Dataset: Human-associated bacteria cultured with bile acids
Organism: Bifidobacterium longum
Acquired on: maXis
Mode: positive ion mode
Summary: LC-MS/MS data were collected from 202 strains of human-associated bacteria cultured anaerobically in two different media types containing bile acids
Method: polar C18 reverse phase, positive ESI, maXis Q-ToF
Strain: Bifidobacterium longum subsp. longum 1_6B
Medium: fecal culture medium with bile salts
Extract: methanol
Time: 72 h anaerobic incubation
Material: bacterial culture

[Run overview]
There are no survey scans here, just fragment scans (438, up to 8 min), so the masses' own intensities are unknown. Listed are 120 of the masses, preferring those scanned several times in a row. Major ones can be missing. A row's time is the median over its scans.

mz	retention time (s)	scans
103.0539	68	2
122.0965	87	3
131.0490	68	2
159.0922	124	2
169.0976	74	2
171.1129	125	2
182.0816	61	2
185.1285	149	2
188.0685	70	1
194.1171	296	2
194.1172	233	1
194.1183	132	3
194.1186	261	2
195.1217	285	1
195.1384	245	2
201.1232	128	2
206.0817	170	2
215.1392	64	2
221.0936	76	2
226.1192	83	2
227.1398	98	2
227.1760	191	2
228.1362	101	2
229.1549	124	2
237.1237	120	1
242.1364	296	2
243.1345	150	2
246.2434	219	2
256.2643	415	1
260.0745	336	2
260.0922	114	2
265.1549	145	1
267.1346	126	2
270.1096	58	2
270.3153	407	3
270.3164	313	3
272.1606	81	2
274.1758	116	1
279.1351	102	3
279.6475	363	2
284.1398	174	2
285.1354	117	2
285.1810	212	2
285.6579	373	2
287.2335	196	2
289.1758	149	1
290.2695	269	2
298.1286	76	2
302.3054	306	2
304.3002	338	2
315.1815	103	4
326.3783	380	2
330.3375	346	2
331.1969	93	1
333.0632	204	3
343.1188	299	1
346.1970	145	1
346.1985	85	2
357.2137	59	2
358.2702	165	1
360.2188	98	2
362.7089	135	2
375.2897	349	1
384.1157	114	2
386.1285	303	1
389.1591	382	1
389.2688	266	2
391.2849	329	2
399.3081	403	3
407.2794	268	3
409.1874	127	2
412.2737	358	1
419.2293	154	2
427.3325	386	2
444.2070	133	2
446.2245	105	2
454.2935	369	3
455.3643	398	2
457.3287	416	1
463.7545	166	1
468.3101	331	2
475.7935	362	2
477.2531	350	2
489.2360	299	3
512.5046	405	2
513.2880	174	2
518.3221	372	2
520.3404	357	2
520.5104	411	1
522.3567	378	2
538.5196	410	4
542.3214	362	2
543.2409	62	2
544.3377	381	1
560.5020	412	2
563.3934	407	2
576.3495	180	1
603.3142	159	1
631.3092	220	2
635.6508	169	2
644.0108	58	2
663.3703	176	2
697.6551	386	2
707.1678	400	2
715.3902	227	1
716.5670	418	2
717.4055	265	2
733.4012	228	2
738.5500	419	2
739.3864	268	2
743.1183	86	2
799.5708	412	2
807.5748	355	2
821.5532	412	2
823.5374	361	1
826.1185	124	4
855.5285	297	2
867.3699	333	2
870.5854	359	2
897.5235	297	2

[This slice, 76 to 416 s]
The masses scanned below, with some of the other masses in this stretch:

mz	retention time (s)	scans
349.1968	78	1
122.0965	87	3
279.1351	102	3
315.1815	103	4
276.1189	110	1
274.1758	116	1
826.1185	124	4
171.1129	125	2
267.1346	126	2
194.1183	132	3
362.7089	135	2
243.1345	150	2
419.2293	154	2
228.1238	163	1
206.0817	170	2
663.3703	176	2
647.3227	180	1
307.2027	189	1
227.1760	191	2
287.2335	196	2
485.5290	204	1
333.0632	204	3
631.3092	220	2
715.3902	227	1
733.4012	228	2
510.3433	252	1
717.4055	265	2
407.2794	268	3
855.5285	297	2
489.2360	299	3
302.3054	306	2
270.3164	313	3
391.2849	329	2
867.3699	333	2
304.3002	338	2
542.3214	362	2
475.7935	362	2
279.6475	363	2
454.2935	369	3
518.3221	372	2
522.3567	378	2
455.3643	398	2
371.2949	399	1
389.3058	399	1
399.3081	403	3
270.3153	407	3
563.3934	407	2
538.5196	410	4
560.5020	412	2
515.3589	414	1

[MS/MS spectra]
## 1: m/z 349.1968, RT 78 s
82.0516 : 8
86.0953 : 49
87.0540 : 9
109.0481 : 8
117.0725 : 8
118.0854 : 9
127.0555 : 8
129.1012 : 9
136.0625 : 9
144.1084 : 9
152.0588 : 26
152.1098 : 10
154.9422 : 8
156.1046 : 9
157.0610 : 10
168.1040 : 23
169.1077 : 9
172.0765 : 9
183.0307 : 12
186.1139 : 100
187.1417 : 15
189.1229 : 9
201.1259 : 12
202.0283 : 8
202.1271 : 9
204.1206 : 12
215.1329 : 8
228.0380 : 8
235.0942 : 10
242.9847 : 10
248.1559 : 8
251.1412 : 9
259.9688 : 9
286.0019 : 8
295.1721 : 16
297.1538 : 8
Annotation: Ion formula probably C15H29N2O7+. A better scan would help confirm this.

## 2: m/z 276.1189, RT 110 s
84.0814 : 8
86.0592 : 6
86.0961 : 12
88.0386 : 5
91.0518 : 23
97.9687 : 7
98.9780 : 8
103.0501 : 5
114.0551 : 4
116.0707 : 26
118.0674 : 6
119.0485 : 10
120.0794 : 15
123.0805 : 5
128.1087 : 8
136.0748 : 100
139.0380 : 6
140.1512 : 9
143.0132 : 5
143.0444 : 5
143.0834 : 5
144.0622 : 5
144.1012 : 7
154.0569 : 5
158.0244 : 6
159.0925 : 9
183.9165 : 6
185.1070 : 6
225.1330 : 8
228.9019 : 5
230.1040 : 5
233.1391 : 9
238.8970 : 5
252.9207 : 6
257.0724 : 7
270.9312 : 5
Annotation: By mass alone: 116.0707 C5H10NO2+, 86.0961 C5H12N+, 86.0592 C4H8NO+, 84.0814 C5H10N+. Tentative formulas, best first: C10H18N3O6+ 0.20.

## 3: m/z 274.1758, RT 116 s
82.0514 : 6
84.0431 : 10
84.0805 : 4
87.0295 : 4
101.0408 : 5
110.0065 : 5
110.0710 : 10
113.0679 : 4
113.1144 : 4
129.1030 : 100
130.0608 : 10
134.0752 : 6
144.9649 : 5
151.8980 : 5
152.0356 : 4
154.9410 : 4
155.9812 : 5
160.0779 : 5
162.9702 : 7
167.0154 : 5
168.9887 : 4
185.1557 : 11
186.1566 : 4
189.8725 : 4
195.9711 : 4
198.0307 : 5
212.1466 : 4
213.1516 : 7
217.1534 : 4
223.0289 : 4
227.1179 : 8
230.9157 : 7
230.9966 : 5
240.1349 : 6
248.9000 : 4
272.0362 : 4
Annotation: Ion formula probably C12H24N3O4+. (p = 0.53).
Structure candidates for C12H23N3O4 [M+H]+, most likely first: 0.08 Gly-Val-Val, CC(C)C(NC(=O)C(NC(=O)CN)C(C)C)C(=O)O; 0.05 CC(NC(=O)C(C)(C)N)C(=O)NC(C(=O)O)C(C)C (in silico); 0.87 none of these
Peak formulas, by exact mass: m/z 84.0805 C5H10N+; m/z 110.0710 C5H8N3+; m/z 129.1030 C6H13N2O+; m/z 130.0608 C4H8N3O2+; m/z 217.1534 C10H21N2O3+; m/z 240.1349 C11H18N3O3+

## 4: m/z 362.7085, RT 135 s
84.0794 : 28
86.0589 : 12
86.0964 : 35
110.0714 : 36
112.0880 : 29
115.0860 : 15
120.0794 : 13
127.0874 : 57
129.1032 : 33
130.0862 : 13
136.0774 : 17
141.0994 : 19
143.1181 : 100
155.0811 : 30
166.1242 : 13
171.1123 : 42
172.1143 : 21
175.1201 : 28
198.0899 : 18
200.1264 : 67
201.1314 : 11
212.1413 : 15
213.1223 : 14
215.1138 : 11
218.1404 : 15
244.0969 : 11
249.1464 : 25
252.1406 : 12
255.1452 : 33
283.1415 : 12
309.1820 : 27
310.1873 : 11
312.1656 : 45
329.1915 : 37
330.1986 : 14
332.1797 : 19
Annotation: By mass alone: 143.1181 C7H15N2O+, 127.0874 C6H11N2O+, 115.0860 C5H11N2O+, 86.0964 C5H12N+. Possible markers: 86.0964 (leucine or isoleucine immonium).

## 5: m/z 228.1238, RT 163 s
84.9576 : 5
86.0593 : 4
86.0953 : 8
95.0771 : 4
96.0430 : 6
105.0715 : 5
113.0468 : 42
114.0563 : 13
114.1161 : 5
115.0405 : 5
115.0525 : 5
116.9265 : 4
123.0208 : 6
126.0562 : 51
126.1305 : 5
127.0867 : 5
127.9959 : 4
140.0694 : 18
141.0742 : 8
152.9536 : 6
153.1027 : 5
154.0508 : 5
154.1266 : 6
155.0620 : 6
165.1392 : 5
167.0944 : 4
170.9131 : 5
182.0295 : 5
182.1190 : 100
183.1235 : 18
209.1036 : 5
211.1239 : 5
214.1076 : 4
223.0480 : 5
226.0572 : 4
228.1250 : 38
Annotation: Ion formula C11H18NO4+; adduct and structure open. A better scan would help confirm this.

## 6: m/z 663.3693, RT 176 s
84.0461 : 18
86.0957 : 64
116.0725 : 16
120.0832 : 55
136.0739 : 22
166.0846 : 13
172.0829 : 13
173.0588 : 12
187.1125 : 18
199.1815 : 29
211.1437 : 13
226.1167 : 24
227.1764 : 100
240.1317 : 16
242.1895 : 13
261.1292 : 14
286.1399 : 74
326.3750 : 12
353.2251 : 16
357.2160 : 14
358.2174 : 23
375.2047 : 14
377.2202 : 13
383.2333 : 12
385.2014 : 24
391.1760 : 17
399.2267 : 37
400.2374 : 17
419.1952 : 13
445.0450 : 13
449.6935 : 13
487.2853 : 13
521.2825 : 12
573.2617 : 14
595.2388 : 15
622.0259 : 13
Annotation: Likely formula C32H50N6O9 ([M+H]+, ion C32H51N6O9+). A better scan would help confirm this. (p = 0.84).
Peak formulas, by exact mass: m/z 86.0957 C5H12N+; m/z 136.0739 C6H8N4+•; m/z 166.0846 C7H10N4O+•; m/z 172.0829 C5H10N5O2+; m/z 173.0588 C11H9O2+; m/z 187.1125 C13H15O+; m/z 199.1815 C11H23N2O+; m/z 211.1437 C11H19N2O2+; m/z 227.1764 C12H23N2O2+; m/z 242.1895 C17H24N+; m/z 261.1292 C8H17N6O4+; m/z 286.1399 C12H20N3O5+; m/z 353.2251 C27H29+; m/z 357.2160 C21H29N2O3+; m/z 375.2047 C21H29NO5+•; m/z 383.2333 C23H31N2O3+; m/z 385.2014 C23H29O5+; m/z 391.1760 C21H27O7+; m/z 399.2267 C23H31N2O4+; m/z 400.2374 C14H34N5O8+; m/z 419.1952 C22H29NO7+•; m/z 487.2853 C21H39N6O7+; m/z 521.2825 C27H41N2O8+

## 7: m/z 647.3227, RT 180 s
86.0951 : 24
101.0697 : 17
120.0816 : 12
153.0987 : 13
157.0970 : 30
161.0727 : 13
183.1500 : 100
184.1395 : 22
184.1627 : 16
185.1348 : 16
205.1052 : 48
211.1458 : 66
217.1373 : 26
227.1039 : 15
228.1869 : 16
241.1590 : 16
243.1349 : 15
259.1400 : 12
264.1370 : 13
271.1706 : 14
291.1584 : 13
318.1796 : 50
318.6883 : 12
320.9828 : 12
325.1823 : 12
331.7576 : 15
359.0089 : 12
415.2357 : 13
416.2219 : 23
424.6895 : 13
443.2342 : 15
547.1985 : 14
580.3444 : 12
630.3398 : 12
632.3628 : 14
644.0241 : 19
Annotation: Likely formula C31H46N6O7S ([M+H]+, ion C31H47N6O7S+). A better scan would help confirm this. (p = 0.89).
Peak formulas, by exact mass: m/z 120.0816 C8H10N+; m/z 157.0970 C7H13N2O2+; m/z 183.1500 C10H19N2O+; m/z 185.1348 C11H21S+; m/z 217.1373 C10H21N2OS+; m/z 227.1039 C11H11N6+; m/z 228.1869 C17H24+•; m/z 241.1590 C17H21O+; m/z 259.1400 C10H19N4O4+; m/z 359.0089 C16H9NO7S+•; m/z 547.1985 C24H31N6O7S+

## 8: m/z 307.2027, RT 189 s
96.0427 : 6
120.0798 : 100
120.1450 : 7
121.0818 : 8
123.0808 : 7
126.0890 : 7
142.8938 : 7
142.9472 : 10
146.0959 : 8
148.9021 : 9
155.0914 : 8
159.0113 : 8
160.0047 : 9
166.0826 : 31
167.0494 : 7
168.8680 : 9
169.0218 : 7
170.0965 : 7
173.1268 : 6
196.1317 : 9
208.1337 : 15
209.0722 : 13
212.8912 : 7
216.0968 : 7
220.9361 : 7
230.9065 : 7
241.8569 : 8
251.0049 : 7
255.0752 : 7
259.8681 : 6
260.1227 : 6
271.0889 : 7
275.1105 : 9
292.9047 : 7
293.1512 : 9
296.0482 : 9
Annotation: Ion formula probably C17H27N2O3+. A better scan would help confirm this. (p = 0.74).
Structure candidates for C17H26N2O3 [M+H]+, most likely first: 0.11 2-(heptylcarbamoylamino)-3-phenylpropanoic acid, CCCCCCCNC(=O)NC(Cc1ccccc1)C(=O)O; 0.03 CCCCCCCC(=O)NC(Cc1ccccc1)C(=O)NO; 0.03 2-(heptan-2-ylcarbamoylamino)-3-phenylpropanoic acid, CCCCCC(C)NC(=O)NC(Cc1ccccc1)C(=O)O; 0.83 none of these
Peak formulas, by exact mass: m/z 120.0798 C8H10N+; m/z 123.0808 C8H11O+; m/z 146.0959 C10H12N+; m/z 167.0494 C12H7O+; m/z 208.1337 C12H18NO2+

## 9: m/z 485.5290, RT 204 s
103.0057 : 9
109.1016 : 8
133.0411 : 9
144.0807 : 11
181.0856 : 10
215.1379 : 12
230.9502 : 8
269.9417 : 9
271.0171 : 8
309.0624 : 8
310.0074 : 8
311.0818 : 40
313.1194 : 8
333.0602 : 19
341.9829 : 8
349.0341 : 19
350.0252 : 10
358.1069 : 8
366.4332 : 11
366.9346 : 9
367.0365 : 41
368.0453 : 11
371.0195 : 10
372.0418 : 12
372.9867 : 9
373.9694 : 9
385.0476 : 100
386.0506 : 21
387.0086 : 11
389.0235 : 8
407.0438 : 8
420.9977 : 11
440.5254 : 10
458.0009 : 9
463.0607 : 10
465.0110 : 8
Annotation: By mass alone: 144.0807 C10H10N+, 109.1016 C8H13+.

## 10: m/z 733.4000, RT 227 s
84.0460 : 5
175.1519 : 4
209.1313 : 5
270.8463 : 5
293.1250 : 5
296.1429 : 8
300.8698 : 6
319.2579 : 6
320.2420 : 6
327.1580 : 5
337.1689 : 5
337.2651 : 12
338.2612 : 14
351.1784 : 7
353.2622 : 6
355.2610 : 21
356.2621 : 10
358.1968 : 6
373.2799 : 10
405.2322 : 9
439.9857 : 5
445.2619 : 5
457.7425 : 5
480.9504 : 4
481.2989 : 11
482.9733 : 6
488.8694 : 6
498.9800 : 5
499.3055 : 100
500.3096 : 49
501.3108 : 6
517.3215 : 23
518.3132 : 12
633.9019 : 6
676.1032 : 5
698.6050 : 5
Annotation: Ion formula C36H61O15+; adduct and structure open. A better scan would help confirm this. Some main peaks are unassigned, so the spectrum may be mixed.

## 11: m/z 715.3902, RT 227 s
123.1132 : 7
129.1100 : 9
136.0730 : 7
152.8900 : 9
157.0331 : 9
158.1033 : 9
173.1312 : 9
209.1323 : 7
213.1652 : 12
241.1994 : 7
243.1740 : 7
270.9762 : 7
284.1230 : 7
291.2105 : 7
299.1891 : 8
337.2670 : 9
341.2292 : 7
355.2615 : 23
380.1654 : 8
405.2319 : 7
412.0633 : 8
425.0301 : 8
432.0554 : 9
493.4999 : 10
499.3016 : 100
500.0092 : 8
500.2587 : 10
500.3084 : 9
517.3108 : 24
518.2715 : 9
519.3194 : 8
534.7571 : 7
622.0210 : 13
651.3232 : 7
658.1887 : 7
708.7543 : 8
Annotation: Ion formula probably C36H59O14+. Another ion of the same compound would help confirm this. Some main peaks are unassigned, so the spectrum may be mixed.

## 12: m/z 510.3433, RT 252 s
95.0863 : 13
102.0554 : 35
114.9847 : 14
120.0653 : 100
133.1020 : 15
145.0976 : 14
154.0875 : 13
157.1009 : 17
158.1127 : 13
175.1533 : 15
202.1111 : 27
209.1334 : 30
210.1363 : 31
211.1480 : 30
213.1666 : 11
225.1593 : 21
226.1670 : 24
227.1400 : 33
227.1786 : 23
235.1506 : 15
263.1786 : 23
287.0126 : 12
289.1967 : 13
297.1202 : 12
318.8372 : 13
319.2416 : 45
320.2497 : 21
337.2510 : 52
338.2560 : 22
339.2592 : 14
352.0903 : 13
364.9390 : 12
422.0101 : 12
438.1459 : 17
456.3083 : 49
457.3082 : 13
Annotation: Tentatively Thr-CA, CC(O)C(NC(=O)CCC(C)C1CCC2C3C(O)CC4CC(O)CCC4(C)C3CC(O)C12C)C(=O)O or a related isomer (C28H47NO7, [M+H]+). Some main peaks are unassigned, so the spectrum may be mixed.

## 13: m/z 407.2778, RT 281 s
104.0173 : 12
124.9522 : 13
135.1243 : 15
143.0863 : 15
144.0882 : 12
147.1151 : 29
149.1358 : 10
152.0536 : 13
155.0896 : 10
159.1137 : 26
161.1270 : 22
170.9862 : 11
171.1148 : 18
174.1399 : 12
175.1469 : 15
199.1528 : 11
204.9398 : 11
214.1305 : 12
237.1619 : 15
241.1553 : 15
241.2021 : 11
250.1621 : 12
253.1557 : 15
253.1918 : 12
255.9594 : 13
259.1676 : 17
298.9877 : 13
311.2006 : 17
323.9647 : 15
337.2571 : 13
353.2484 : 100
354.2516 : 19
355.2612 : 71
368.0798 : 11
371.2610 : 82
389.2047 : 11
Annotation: Ion formula probably C24H39O5+. Some main peaks are unassigned, so the spectrum may be mixed.

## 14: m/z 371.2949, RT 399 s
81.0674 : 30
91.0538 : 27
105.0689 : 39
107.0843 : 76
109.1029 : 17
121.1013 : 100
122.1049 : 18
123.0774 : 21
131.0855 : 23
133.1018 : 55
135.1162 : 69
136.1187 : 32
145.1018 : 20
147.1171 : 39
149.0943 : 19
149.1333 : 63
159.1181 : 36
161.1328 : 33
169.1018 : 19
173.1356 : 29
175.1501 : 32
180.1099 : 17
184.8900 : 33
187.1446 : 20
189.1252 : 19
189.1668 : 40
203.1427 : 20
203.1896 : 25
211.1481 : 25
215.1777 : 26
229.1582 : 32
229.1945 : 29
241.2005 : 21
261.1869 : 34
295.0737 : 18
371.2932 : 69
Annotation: Ion formula C25H39O2+; adduct and structure open.

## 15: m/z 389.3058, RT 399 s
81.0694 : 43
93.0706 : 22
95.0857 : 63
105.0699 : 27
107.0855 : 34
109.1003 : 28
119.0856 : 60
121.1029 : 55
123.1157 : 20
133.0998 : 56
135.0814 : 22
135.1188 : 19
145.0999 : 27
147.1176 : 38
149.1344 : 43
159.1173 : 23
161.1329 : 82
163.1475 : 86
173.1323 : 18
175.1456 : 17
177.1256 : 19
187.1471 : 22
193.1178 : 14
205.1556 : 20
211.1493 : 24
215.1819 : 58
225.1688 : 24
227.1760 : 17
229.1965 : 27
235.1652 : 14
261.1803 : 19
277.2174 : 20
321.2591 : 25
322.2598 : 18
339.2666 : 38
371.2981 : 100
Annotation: Ion formula C25H41O3+; adduct and structure open.

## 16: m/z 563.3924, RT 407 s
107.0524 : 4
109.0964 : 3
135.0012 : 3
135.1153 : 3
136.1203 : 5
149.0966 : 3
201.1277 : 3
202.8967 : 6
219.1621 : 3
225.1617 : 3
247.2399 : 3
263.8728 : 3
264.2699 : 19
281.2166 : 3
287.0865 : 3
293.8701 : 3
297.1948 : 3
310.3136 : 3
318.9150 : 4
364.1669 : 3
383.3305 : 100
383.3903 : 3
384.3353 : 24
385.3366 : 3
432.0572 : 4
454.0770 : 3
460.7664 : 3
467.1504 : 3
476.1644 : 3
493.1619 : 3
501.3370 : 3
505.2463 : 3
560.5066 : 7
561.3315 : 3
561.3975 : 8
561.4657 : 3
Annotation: Ion formula C33H55O7+; adduct and structure open. A better scan would help confirm this. (p = 0.91).
Peak formulas, by exact mass: m/z 383.3305 C27H43O+

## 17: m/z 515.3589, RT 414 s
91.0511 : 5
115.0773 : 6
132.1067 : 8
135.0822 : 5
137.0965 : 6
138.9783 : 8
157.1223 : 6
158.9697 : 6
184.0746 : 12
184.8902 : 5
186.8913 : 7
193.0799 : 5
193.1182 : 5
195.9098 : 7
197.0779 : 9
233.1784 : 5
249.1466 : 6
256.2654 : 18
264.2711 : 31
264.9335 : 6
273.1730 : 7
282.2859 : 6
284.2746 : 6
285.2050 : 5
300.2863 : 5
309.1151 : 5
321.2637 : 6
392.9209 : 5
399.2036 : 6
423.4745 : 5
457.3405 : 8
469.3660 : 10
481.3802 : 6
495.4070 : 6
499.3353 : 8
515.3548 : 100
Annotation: By mass alone: 157.1223 C9H17O2+, 137.0965 C9H13O+.

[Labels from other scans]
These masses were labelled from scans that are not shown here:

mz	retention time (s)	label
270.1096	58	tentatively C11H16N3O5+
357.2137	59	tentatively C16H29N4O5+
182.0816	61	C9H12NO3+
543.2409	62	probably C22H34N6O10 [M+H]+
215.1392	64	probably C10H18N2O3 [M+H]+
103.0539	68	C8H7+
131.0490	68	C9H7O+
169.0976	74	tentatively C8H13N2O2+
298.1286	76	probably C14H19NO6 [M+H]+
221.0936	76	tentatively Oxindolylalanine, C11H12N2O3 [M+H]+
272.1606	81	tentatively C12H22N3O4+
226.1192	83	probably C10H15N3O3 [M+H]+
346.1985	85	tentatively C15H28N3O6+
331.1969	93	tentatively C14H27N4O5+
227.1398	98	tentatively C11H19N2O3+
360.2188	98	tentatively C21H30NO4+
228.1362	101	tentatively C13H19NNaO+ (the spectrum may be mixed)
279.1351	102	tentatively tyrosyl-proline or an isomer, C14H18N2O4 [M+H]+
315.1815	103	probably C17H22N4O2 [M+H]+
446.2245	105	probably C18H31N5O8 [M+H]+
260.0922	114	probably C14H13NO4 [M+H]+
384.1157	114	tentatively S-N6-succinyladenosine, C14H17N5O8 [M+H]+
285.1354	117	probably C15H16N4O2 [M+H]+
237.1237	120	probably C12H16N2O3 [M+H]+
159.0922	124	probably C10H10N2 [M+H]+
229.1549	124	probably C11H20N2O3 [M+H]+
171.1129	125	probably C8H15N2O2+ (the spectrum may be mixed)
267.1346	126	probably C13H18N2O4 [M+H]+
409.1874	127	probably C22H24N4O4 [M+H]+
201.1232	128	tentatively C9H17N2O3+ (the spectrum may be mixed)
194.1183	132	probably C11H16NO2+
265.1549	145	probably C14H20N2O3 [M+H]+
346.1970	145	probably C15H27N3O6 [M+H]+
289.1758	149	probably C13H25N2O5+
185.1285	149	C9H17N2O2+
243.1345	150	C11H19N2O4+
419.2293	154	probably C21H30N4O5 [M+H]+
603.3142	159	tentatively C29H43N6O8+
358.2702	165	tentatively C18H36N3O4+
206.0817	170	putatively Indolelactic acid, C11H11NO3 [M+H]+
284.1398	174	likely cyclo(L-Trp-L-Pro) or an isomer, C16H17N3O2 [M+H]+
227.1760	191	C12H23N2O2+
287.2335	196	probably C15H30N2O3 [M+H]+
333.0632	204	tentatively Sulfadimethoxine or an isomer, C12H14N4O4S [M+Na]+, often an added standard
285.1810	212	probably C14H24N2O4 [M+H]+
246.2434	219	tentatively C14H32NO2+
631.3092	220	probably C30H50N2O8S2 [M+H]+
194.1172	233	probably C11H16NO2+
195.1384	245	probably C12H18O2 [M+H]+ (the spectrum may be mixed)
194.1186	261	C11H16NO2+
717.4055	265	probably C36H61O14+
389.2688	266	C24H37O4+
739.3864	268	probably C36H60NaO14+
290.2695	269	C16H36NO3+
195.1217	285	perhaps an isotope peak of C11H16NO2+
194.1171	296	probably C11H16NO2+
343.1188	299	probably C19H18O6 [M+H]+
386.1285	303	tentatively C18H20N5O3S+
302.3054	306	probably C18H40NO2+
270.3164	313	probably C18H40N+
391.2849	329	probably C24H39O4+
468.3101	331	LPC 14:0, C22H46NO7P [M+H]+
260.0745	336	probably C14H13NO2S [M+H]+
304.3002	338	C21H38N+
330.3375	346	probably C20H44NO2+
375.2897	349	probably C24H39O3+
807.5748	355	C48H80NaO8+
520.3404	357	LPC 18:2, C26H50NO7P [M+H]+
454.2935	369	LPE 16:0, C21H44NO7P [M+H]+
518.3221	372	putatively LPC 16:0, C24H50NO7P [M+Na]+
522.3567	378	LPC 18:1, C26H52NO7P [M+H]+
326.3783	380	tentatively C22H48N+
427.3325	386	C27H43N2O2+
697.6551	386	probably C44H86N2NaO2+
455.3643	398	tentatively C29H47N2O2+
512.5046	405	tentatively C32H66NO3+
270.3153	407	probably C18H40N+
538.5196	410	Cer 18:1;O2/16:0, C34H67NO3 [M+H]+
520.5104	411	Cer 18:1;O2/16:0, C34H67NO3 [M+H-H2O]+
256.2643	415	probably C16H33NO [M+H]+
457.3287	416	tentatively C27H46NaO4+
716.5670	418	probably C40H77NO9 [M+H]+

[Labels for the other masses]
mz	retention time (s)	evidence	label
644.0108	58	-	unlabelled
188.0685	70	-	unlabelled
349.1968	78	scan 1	tentatively C15H29N2O7+
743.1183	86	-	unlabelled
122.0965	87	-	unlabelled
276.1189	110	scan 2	unlabelled
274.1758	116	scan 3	tentatively C12H24N3O4+
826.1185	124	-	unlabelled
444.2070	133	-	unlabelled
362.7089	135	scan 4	unlabelled
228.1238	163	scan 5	probably C11H18NO4+
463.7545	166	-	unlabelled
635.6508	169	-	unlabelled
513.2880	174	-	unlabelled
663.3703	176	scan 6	probably C32H50N6O9 [M+H]+
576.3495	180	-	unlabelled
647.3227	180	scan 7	probably C31H46N6O7S [M+H]+
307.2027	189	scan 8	tentatively C17H27N2O3+
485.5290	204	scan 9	unlabelled
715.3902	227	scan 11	tentatively C36H59O14+ (the spectrum may be mixed)
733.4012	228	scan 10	probably C36H61O15+ (the spectrum may be mixed)
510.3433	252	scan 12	tentatively Thr-CA or an isomer, C28H47NO7 [M+H]+ (the spectrum may be mixed)
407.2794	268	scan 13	tentatively C24H39O5+ (the spectrum may be mixed)
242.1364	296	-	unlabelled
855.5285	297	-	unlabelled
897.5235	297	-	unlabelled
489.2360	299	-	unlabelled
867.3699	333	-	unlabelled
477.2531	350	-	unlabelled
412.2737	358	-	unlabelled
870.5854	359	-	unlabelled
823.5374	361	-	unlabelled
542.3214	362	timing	probably [M+Na]+ of the molecule that gives 520.3404 (LPC 18:2)
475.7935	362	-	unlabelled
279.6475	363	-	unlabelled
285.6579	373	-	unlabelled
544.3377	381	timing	probably [M+Na]+ of the molecule that gives 522.3567 (LPC 18:1)
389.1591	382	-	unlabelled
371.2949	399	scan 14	probably C25H39O2+
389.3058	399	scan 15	probably C25H41O3+
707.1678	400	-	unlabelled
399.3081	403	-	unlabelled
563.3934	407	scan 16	probably C33H55O7+
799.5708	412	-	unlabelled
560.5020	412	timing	probably [M+Na]+ of the molecule that gives 538.5196 (Cer 18:1;O2/16:0)
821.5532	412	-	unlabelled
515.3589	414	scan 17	unlabelled
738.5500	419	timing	probably [M+Na]+ of the molecule that gives 716.5670 (C40H77NO9)

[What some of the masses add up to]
- At 357 s, 2 masses probably come from one molecule, LPC 18:2 (C26H50NO7P): 520.3404 [M+H]+ and 542.3214 [M+Na]+.
- At 378 s, 2 masses probably come from one molecule, LPC 18:1 (C26H52NO7P): 522.3567 [M+H]+ and 544.3377 [M+Na]+.
- At 410 s, 2 masses probably come from one molecule, Cer 18:1;O2/16:0 (C34H67NO3): 538.5196 [M+H]+ and 560.5020 [M+Na]+.
- At 418 s, 2 masses probably come from one molecule, C40H77NO9: 716.5670 [M+H]+ and 738.5500 [M+Na]+.